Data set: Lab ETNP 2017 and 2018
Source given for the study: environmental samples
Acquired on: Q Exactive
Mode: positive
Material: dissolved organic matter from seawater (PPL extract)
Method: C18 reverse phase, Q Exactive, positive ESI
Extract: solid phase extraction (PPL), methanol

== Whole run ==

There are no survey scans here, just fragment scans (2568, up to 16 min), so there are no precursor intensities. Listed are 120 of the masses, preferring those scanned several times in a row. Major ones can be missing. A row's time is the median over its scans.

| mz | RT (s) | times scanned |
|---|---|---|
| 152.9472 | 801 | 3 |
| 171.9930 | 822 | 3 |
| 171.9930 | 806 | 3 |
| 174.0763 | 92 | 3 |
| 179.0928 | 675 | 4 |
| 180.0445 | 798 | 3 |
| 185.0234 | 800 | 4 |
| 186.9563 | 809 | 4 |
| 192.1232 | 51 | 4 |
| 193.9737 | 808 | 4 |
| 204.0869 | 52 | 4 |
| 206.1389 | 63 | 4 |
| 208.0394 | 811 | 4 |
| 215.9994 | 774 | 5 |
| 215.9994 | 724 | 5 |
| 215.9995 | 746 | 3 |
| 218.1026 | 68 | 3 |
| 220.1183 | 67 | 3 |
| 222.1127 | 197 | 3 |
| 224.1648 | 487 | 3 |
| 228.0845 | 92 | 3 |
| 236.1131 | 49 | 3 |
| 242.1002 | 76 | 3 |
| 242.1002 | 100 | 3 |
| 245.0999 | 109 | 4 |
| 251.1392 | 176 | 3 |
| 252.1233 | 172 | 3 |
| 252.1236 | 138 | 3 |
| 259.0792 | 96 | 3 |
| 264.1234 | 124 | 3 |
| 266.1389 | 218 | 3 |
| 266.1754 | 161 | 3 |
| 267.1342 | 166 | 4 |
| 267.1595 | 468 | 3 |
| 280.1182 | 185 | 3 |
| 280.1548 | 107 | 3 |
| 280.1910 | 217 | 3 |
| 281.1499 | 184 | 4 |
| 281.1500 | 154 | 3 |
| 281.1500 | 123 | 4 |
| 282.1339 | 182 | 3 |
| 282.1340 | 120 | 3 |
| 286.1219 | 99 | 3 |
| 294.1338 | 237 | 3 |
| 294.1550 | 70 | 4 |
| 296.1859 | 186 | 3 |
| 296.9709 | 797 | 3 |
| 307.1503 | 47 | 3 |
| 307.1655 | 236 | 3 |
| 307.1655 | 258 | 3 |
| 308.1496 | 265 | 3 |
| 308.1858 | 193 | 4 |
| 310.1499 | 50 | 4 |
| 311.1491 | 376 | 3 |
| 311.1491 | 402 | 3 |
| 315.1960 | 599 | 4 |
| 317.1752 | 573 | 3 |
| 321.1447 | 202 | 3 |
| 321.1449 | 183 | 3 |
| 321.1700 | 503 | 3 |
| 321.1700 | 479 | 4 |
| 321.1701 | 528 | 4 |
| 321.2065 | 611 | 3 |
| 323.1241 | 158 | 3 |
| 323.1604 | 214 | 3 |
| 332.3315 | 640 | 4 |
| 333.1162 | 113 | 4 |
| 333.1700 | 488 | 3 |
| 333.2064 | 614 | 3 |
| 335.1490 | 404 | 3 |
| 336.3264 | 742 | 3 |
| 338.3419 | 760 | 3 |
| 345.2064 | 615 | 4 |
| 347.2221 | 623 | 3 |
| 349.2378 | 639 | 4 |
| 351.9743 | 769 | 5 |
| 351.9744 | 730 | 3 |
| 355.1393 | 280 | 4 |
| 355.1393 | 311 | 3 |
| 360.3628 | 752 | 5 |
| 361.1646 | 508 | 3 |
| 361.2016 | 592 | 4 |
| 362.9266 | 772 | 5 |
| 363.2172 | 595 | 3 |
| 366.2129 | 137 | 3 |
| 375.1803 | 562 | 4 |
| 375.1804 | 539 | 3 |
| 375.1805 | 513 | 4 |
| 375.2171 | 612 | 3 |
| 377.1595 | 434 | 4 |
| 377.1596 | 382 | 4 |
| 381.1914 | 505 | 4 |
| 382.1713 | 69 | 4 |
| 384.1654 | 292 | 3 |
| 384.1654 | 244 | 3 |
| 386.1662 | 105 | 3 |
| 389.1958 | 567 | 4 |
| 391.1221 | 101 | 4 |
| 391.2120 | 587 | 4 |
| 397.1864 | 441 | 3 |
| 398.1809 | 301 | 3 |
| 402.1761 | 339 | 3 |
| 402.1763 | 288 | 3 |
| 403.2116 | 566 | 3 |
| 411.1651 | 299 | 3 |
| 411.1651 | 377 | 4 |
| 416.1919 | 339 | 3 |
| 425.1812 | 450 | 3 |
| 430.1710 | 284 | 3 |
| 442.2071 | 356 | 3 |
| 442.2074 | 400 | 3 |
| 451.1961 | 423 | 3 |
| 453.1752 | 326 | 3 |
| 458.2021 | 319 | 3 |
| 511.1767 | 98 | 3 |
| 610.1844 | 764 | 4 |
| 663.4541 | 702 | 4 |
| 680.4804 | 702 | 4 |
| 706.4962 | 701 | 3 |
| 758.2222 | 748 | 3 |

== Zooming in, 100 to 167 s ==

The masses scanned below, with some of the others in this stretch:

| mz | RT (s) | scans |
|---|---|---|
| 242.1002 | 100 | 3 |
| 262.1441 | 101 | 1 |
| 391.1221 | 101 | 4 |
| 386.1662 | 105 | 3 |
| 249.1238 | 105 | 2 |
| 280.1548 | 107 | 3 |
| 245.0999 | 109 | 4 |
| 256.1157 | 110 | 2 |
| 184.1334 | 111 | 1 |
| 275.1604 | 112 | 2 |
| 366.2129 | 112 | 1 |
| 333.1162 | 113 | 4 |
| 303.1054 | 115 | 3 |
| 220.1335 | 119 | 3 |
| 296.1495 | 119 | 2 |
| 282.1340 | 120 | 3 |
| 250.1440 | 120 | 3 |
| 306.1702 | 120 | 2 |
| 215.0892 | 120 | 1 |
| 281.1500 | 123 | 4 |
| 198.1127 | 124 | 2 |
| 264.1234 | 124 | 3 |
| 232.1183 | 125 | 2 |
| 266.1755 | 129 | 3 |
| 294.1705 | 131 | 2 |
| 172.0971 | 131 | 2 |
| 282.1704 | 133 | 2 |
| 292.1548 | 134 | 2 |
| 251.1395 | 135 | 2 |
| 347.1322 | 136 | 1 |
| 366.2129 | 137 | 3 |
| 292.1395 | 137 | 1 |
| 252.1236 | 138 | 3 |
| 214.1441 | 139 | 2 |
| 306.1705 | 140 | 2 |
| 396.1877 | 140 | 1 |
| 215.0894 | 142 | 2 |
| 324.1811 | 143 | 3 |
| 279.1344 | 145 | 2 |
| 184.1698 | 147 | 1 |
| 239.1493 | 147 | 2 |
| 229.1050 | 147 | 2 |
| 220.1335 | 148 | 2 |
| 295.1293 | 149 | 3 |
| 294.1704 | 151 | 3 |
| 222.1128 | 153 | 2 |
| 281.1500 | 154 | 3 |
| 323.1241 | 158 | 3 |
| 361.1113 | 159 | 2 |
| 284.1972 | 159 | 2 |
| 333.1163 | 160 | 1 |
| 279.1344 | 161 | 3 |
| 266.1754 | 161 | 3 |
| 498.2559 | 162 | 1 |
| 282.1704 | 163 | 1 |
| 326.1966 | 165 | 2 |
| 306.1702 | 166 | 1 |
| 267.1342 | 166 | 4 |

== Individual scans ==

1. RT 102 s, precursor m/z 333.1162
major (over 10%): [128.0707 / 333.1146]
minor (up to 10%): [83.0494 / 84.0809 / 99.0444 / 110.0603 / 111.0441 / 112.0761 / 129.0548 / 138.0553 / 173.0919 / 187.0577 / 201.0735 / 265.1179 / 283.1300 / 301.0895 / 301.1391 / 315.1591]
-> Precursor loses CH4O to 301.0895, C5H8O4 to 201.0735, C6H10O4 to 187.0577. By mass alone: 173.0919 C7H13N2O3+, 138.0553 C7H8NO2+, 129.0548 C6H9O3+, 128.0707 C6H10NO2+, 112.0761 C6H10NO+, 111.0441 C6H7O2+, 110.0603 C6H8NO+, 99.0444 C5H7O2+, 84.0809 C5H10N+, 83.0494 C5H7O+.

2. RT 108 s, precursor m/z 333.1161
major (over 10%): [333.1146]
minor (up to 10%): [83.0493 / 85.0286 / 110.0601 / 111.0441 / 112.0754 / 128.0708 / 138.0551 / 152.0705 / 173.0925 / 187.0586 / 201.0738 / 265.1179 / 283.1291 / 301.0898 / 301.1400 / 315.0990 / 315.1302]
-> Precursor loses CH4O to 301.0898, C5H8O4 to 201.0738, C6H10O4 to 187.0586. By mass alone: 173.0925 C7H13N2O3+, 152.0705 C8H10NO2+, 138.0551 C7H8NO2+, 128.0708 C6H10NO2+, 111.0441 C6H7O2+, 110.0601 C6H8NO+, 85.0286 C4H5O2+, 83.0493 C5H7O+.

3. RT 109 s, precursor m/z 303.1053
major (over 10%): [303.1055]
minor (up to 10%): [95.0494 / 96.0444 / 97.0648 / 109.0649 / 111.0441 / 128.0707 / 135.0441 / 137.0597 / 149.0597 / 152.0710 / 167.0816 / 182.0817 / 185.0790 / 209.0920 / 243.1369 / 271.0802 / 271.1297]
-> Likely formula C11H20O8 ([M+Na]+, ion C11H20NaO8+). This scan alone may not settle the call.
Peak assignments:
  303.1055: C11H20NaO8+ precursor
  271.0802: C10H16NaO7+ (loss of CH4O)
  185.0790: C7H14NaO4+ (loss of C4H6O4)
  149.0597: C9H9O2+
  137.0597: C8H9O2+
  135.0441: C8H7O2+
  111.0441: C6H7O2+
  109.0649: C7H9O+
  97.0648: C6H9O+
  95.0494: C6H7O+

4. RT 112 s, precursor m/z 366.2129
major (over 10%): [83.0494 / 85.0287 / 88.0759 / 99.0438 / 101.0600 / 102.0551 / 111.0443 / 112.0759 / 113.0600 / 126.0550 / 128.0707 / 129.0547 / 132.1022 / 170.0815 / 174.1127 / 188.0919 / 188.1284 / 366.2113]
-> Likely formula C16H31NO8 ([M+H]+, ion C16H32NO8+).
Peak assignments:
  366.2113: C16H32NO8+ precursor
  188.1284: C9H18NO3+ (loss of C7H14O5)
  188.0919: C8H14NO4+ (loss of C8H18O4)
  174.1127: C8H16NO3+ (loss of C8H16O5)
  170.0815: C8H12NO3+
  132.1022: C6H14NO2+
  129.0547: C6H9O3+
  128.0707: C6H10NO2+
  126.0550: C6H8NO2+
  113.0600: C6H9O2+
  112.0759: C6H10NO+
  111.0443: C6H7O2+
  102.0551: C4H8NO2+
  101.0600: C5H9O2+
  99.0438: C5H7O2+
  88.0759: C4H10NO+
  85.0287: C4H5O2+
  83.0494: C5H7O+

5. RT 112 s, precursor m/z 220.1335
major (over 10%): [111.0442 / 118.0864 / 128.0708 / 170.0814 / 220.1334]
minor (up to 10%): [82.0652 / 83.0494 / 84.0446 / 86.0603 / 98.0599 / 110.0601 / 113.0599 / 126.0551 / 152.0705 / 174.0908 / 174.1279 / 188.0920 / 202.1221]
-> Likely formula C13H17NO2 ([M+H]+, ion C13H18NO2+).
Peak assignments:
  220.1334: C13H18NO2+ precursor
  202.1221: C13H16NO+ (loss of H2O)
  174.1279: C12H16N+ (loss of CH2O2)
  174.0908: C11H12NO+ (loss of C2H6O)
  152.0705: C8H10NO2+ (loss of C5H8)
  128.0708: C6H10NO2+ (loss of C7H8)
  126.0551: C6H8NO2+ (loss of C7H10)
  118.0864: C5H12NO2+ (loss of C8H6)
  113.0599: C6H9O2+ (loss of C7H9N)
  111.0442: C6H7O2+ (loss of C7H11N)
  110.0601: C6H8NO+ (loss of C7H10O)
  98.0599: C5H8NO+ (loss of C8H10O)
  86.0603: C4H8NO+ (loss of C9H10O)
  84.0446: C4H6NO+ (loss of C9H12O)
  83.0494: C5H7O+ (loss of C8H11NO)
  82.0652: C5H8N+ (loss of C8H10O2)

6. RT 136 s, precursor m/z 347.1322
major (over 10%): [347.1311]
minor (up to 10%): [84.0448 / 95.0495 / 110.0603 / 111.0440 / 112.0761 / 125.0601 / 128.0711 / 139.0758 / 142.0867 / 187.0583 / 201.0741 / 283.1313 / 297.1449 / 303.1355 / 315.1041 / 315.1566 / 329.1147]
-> Precursor loses C6H10O4 to 201.0741. By mass alone: 142.0867 C7H12NO2+, 139.0758 C8H11O2+, 128.0711 C6H10NO2+, 125.0601 C7H9O2+, 112.0761 C6H10NO+, 111.0440 C6H7O2+, 110.0603 C6H8NO+, 95.0495 C6H7O+, 84.0448 C4H6NO+.

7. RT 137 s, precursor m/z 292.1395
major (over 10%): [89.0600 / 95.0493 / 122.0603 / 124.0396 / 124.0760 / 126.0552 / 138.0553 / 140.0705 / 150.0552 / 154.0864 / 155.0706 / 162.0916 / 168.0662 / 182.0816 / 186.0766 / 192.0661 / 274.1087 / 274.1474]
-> Best ion formula, uncertain: C12H22NO7+.
Peak assignments:
  192.0661: C10H10NO3+
  186.0766: C8H12NO4+ (loss of C4H10O3)
  182.0816: C9H12NO3+
  162.0916: C10H12NO+
  155.0706: C8H11O3+ (loss of C4H11NO4)
  154.0864: C8H12NO2+ (loss of C4H10O5)
  150.0552: C8H8NO2+
  140.0705: C7H10NO2+ (loss of C5H12O5)
  138.0553: C7H8NO2+
  126.0552: C6H8NO2+ (loss of C6H14O5)
  124.0760: C7H10NO+ (loss of C5H12O6)
  124.0396: C6H6NO2+
  122.0603: C7H8NO+
  95.0493: C6H7O+ (loss of C6H15NO6)
  89.0600: C4H9O2+

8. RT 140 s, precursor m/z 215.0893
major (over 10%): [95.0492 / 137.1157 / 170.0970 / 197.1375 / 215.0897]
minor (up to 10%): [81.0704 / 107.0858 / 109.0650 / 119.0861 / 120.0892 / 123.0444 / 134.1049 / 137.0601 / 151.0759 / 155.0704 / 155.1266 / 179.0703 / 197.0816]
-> Best ion formula, uncertain: C8H16NaO5+. This spectrum alone may not be enough to confirm it.

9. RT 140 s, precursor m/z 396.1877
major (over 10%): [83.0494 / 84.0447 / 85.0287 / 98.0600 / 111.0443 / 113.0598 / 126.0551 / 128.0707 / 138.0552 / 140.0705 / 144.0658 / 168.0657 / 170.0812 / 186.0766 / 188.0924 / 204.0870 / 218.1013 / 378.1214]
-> By mass alone: 170.0812 C8H12NO3+, 168.0657 C8H10NO3+, 144.0658 C6H10NO3+, 140.0705 C7H10NO2+, 138.0552 C7H8NO2+, 128.0707 C6H10NO2+, 126.0551 C6H8NO2+, 113.0598 C6H9O2+, 111.0443 C6H7O2+, 98.0600 C5H8NO+, 85.0287 C4H5O2+, 84.0447 C4H6NO+, 83.0494 C5H7O+. Tentative formulas, best first: C17H34NO5S2+, score 0.12.

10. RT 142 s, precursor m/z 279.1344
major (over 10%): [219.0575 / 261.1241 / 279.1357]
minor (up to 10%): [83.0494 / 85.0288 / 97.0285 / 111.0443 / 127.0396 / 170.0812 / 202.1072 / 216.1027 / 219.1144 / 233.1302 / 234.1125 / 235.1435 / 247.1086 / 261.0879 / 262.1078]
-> Best ion formula, uncertain: C14H19N2O4+.
Peak assignments:
  279.1357: C14H19N2O4+ precursor
  262.1078: C14H16NO4+ (loss of NH3)
  261.1241: C14H17N2O3+ (loss of H2O)
  247.1086: C13H15N2O3+ (loss of CH4O)
  235.1435: C13H19N2O2+ (loss of CO2)
  234.1125: C13H16NO3+ (loss of CH3NO)
  216.1027: C13H14NO2+ (loss of CH5NO2)
  202.1072: C9H16NO4+ (loss of C5H3N)
  170.0812: C8H12NO3+ (loss of C6H7NO)
  127.0396: C6H7O3+ (loss of C8H12N2O)
  111.0443: C6H7O2+ (loss of C8H12N2O2)
  97.0285: C5H5O2+ (loss of C9H14N2O2)
  85.0288: C4H5O2+ (loss of C10H14N2O2)
  83.0494: C5H7O+ (loss of C9H12N2O3)

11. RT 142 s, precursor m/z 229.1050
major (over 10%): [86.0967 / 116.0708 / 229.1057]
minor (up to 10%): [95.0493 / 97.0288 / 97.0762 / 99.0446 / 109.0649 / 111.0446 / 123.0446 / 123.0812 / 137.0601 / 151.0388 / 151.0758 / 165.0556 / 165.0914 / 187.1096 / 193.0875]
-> By mass alone: 97.0762 C5H9N2+, 86.0967 C5H12N+.

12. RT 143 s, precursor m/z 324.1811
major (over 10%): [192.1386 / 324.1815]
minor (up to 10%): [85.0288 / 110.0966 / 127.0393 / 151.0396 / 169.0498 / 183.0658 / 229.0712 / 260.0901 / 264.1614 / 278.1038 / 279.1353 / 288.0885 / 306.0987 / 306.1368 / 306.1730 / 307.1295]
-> Best ion formula, uncertain: C17H26NO5+. This scan alone may not settle the call.
Peak assignments:
  324.1815: C17H26NO5+ precursor
  192.1386: C12H18NO+ (loss of C5H8O4)
  183.0658: C9H11O4+ (loss of C8H15NO)
  169.0498: C8H9O4+ (loss of C9H17NO)
  151.0396: C8H7O3+ (loss of C9H19NO2)
  127.0393: C6H7O3+ (loss of C11H19NO2)
  110.0966: C7H12N+
  85.0288: C4H5O2+
Structure candidates for C17H22O5 [M+NH4]+, most likely first:
  11% Arnicolide A, CC(=O)OC1C2C(CC(C)C3C=CC(=O)C31C)OC(=O)C2C
  89% other

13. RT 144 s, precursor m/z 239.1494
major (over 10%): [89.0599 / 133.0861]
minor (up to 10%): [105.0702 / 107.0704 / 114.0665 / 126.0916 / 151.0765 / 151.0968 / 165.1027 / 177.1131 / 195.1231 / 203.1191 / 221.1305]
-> Likely pentaethylene glycol, OCCOCCOCCOCCOCCO (C10H22O6, [M+H]+). Likely class: Organooxygen compounds.
Peak assignments:
  133.0861: C6H13O3+ from *CCOCCOCCO
  89.0599: C4H9O2+ from *CCOCCO
Structure candidates for C10H22O6 [M+H]+, most likely first:
  83% pentaethylene glycol, OCCOCCOCCOCCOCCO
  17% other

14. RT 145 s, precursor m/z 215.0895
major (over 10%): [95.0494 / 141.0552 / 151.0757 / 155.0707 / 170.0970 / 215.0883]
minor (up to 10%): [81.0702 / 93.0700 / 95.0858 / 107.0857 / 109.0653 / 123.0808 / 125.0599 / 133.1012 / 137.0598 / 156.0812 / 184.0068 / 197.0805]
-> Best ion formula, uncertain: C8H16NaO5+. This spectrum alone may not be enough to confirm it.
Peak assignments:
  215.0883: C8H16NaO5+ precursor
  155.0707: C8H11O3+
  141.0552: C7H9O3+
  137.0598: C8H9O2+
  125.0599: C7H9O2+
  123.0808: C8H11O+
  109.0653: C7H9O+
  107.0857: C8H11+
  95.0858: C7H11+
  95.0494: C6H7O+
  93.0700: C7H9+
  81.0702: C6H9+

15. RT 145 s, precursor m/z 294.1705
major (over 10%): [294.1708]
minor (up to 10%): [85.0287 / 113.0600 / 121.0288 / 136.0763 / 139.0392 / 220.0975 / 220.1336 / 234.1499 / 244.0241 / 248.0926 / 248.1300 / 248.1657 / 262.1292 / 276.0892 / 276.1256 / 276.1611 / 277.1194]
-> Best ion formula, uncertain: C16H24NO4+.
Peak assignments:
  294.1708: C16H24NO4+ precursor
  248.1657: C15H22NO2+ (loss of CH2O2)
  234.1499: C14H20NO2+ (loss of C2H4O2)
  220.1336: C13H18NO2+ (loss of C3H6O2)
  220.0975: C12H14NO3+ (loss of C4H10O)
  139.0392: C7H7O3+ (loss of C9H17NO)
  136.0763: C8H10NO+ (loss of C8H14O3)
  121.0288: C7H5O2+ (loss of C9H19NO2)
  113.0600: C6H9O2+ (loss of C10H15NO2)
  85.0287: C4H5O2+

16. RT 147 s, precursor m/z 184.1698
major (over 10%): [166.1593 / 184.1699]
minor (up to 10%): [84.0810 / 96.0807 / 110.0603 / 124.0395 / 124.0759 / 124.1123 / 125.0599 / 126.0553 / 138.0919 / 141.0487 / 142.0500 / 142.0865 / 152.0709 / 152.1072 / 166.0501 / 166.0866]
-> Likely formula C11H21NO ([M+H]+, ion C11H22NO+).

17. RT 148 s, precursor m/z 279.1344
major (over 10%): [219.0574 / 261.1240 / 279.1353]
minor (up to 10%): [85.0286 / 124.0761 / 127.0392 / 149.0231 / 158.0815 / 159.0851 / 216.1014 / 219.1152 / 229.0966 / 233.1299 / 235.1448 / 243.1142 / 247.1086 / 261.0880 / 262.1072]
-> Composition C14H19N2O4+; not identified further. This scan alone may not settle the call.
Peak assignments:
  279.1353: C14H19N2O4+ precursor
  262.1072: C14H16NO4+ (loss of NH3)
  261.1240: C14H17N2O3+ (loss of H2O)
  247.1086: C13H15N2O3+ (loss of CH4O)
  243.1142: C14H15N2O2+ (loss of 2 H2O)
  235.1448: C13H19N2O2+ (loss of CO2)
  229.0966: C13H13N2O2+
  216.1014: C13H14NO2+ (loss of CH5NO2)
  158.0815: C7H12NO3+ (loss of C7H7NO)
  149.0231: C8H5O3+ (loss of C6H14N2O)
  127.0392: C6H7O3+ (loss of C8H12N2O)
  124.0761: C7H10NO+ (loss of C7H9NO3)
  85.0286: C4H5O2+ (loss of C10H14N2O2)

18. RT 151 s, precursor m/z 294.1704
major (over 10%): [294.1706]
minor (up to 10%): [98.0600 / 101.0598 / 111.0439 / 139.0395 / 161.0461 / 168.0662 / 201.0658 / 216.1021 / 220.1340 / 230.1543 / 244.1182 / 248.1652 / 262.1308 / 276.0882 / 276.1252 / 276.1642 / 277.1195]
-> Best ion formula, uncertain: C16H24NO4+.
Peak assignments:
  294.1706: C16H24NO4+ precursor
  248.1652: C15H22NO2+ (loss of CH2O2)
  230.1543: C15H20NO+ (loss of CH2O2 + H2O)
  220.1340: C13H18NO2+ (loss of C3H6O2)
  216.1021: C13H14NO2+
  168.0662: C8H10NO3+ (loss of C8H14O)
  139.0395: C7H7O3+ (loss of C9H17NO)
  111.0439: C6H7O2+ (loss of C10H17NO2)
  101.0598: C5H9O2+ (loss of C11H15NO2)
  98.0600: C5H8NO+ (loss of C11H16O3)

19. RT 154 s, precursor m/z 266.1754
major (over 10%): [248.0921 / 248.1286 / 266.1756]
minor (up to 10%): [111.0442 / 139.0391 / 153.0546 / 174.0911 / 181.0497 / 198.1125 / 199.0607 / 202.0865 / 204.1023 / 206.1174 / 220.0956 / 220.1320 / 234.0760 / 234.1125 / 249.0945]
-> Composition C15H24NO3+; not identified further.

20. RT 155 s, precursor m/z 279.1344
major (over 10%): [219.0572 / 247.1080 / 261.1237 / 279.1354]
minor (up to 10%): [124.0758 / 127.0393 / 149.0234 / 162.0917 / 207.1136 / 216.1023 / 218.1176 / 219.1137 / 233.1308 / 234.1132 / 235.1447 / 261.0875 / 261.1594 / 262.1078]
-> Composition C14H19N2O4+; not identified further. This scan alone may not settle the call.
Peak assignments:
  279.1354: C14H19N2O4+ precursor
  262.1078: C14H16NO4+ (loss of NH3)
  261.1237: C14H17N2O3+ (loss of H2O)
  247.1080: C13H15N2O3+ (loss of CH4O)
  235.1447: C13H19N2O2+ (loss of CO2)
  234.1132: C13H16NO3+ (loss of CH3NO)
  219.1137: C12H15N2O2+ (loss of C2H4O2)
  218.1176: C13H16NO2+ (loss of CH3NO2)
  216.1023: C13H14NO2+ (loss of CH5NO2)
  207.1136: C11H15N2O2+ (loss of C3H4O2)
  162.0917: C10H12NO+ (loss of C4H7NO3)
  149.0234: C8H5O3+ (loss of C6H14N2O)
  127.0393: C6H7O3+ (loss of C8H12N2O)
  124.0758: C7H10NO+ (loss of C7H9NO3)

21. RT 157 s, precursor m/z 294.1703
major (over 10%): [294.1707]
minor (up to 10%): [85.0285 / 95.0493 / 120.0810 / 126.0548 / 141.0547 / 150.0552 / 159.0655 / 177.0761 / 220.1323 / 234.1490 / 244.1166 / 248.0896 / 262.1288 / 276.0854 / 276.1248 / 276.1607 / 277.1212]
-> Composition C16H24NO4+; not identified further. This scan alone may not settle the call.
Peak assignments:
  294.1707: C16H24NO4+ precursor
  276.1607: C16H22NO3+ (loss of H2O)
  234.1490: C14H20NO2+ (loss of C2H4O2)
  159.0655: C7H11O4+ (loss of C9H13N)
  150.0552: C8H8NO2+ (loss of C8H16O2)
  141.0547: C7H9O3+ (loss of C9H15NO)
  126.0548: C6H8NO2+ (loss of C10H16O2)
  120.0810: C8H10N+ (loss of C8H14O4)
  95.0493: C6H7O+ (loss of C10H17NO3)
  85.0285: C4H5O2+

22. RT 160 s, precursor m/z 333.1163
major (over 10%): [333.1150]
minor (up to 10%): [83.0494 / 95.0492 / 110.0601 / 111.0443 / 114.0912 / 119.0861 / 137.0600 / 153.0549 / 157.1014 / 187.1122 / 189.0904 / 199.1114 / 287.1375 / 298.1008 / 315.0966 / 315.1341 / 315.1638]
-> By mass alone: 157.1014 C12H13+, 153.0549 C8H9O3+, 137.0600 C8H9O2+, 119.0861 C9H11+, 114.0912 C6H12NO+, 111.0443 C6H7O2+, 110.0601 C6H8NO+, 95.0492 C6H7O+, 83.0494 C5H7O+.

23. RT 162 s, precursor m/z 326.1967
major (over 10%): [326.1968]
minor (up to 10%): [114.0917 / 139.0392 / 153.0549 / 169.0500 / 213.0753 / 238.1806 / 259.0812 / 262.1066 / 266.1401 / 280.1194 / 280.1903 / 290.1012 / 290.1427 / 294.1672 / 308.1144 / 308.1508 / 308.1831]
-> Best ion formula, uncertain: C17H28NO5+. This ion alone may not settle the call.

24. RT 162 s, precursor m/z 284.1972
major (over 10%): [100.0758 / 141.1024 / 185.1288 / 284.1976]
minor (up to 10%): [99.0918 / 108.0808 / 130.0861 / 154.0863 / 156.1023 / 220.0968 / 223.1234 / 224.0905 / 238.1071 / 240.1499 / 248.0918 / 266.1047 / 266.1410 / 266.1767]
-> Likely formula C14H25N3O3 ([M+H]+, ion C14H26N3O3+).
Peak assignments:
  284.1976: C14H26N3O3+ precursor
  185.1288: C9H17N2O2+ (loss of C5H9NO)
  156.1023: C8H14NO2+ (loss of C6H12N2O)
  154.0863: C8H12NO2+ (loss of C6H14N2O)
  141.1024: C7H13N2O+ (loss of C7H13NO2)
  130.0861: C6H12NO2+ (loss of C8H14N2O)
  108.0808: C7H10N+ (loss of C7H16N2O3)
  100.0758: C5H10NO+ (loss of C9H16N2O2)
  99.0918: C5H11N2+ (loss of C9H15NO3)

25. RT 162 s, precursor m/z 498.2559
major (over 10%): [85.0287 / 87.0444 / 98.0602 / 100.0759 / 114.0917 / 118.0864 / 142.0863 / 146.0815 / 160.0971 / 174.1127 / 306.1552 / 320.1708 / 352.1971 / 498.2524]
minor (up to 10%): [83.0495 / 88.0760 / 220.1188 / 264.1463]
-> Likely formula C21H39NO12 ([M+H]+, ion C21H40NO12+).
Peak assignments:
  498.2524: C21H40NO12+ precursor
  352.1971: C15H30NO8+ (loss of C6H10O4)
  320.1708: C14H26NO7+ (loss of C7H14O5)
  306.1552: C13H24NO7+ (loss of C8H16O5)
  220.1188: C9H18NO5+
  174.1127: C8H16NO3+
  160.0971: C7H14NO3+
  146.0815: C6H12NO3+
  142.0863: C7H12NO2+
  118.0864: C5H12NO2+
  114.0917: C6H12NO+
  100.0759: C5H10NO+
  98.0602: C5H8NO+
  88.0760: C4H10NO+
  87.0444: C4H7O2+
  85.0287: C4H5O2+
  83.0495: C5H7O+

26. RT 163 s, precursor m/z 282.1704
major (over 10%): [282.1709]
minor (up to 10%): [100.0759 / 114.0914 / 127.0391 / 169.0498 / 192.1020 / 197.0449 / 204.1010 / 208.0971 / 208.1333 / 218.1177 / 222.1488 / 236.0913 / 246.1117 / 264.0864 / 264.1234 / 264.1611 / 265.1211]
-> Likely formula C15H23NO4 ([M+H]+, ion C15H24NO4+).

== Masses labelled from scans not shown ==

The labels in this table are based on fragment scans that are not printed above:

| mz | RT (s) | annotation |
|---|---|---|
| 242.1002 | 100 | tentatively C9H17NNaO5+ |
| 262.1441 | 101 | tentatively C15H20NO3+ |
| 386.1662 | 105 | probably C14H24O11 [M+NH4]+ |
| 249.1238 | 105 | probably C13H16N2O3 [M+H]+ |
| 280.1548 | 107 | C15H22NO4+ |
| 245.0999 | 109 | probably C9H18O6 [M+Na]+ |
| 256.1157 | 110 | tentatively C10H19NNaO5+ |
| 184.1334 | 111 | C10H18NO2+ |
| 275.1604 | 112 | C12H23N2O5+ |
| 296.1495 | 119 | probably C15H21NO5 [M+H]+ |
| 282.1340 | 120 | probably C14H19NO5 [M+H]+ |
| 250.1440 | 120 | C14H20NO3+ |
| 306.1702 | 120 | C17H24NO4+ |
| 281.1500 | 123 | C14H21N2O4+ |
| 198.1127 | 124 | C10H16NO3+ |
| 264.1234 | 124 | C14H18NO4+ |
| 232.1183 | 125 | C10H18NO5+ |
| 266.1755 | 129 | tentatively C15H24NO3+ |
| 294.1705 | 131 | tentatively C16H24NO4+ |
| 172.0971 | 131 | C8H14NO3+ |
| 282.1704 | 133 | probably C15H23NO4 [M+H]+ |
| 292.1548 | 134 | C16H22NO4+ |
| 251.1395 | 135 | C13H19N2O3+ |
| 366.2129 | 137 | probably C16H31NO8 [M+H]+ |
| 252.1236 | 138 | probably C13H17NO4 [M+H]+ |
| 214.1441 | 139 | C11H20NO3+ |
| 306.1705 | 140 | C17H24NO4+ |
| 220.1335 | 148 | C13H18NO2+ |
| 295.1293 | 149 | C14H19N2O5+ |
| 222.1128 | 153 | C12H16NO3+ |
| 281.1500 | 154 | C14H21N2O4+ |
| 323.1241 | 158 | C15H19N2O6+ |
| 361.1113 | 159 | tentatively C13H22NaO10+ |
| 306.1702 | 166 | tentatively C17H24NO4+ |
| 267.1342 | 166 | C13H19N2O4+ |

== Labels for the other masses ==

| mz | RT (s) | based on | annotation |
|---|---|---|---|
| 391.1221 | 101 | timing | probably [M+Na]+ of the molecule that gives 386.1662 (C14H24O11) |
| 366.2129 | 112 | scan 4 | probably C16H31NO8 [M+H]+ |
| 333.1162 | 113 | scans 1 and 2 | unlabelled |
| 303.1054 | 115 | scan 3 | probably C11H20O8 [M+Na]+ |
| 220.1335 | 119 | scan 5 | probably C13H17NO2 [M+H]+ |
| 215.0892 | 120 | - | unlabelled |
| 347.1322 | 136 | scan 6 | unlabelled |
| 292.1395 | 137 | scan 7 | tentatively C12H22NO7+ |
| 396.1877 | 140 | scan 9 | unlabelled |
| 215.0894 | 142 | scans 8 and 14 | tentatively C8H16NaO5+ |
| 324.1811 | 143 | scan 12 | tentatively C17H26NO5+ |
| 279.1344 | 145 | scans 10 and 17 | tentatively C14H19N2O4+ |
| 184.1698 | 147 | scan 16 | probably C11H21NO [M+H]+ |
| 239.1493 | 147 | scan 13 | likely pentaethylene glycol, C10H22O6 [M+H]+, usually a lab contaminant |
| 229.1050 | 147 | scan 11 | unlabelled |
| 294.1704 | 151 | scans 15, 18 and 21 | tentatively C16H24NO4+ |
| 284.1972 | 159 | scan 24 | probably C14H25N3O3 [M+H]+ |
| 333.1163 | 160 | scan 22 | unlabelled |
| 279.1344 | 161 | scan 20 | probably C14H19N2O4+ |
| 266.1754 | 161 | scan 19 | probably C15H24NO3+ |
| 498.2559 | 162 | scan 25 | probably C21H39NO12 [M+H]+ |
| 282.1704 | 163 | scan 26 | probably C15H23NO4 [M+H]+ |
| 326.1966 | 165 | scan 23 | tentatively C17H28NO5+ |

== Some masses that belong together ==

- At 105 s, 2 masses probably come from one molecule, C14H24O11: 386.1662 [M+NH4]+ and 391.1221 [M+Na]+.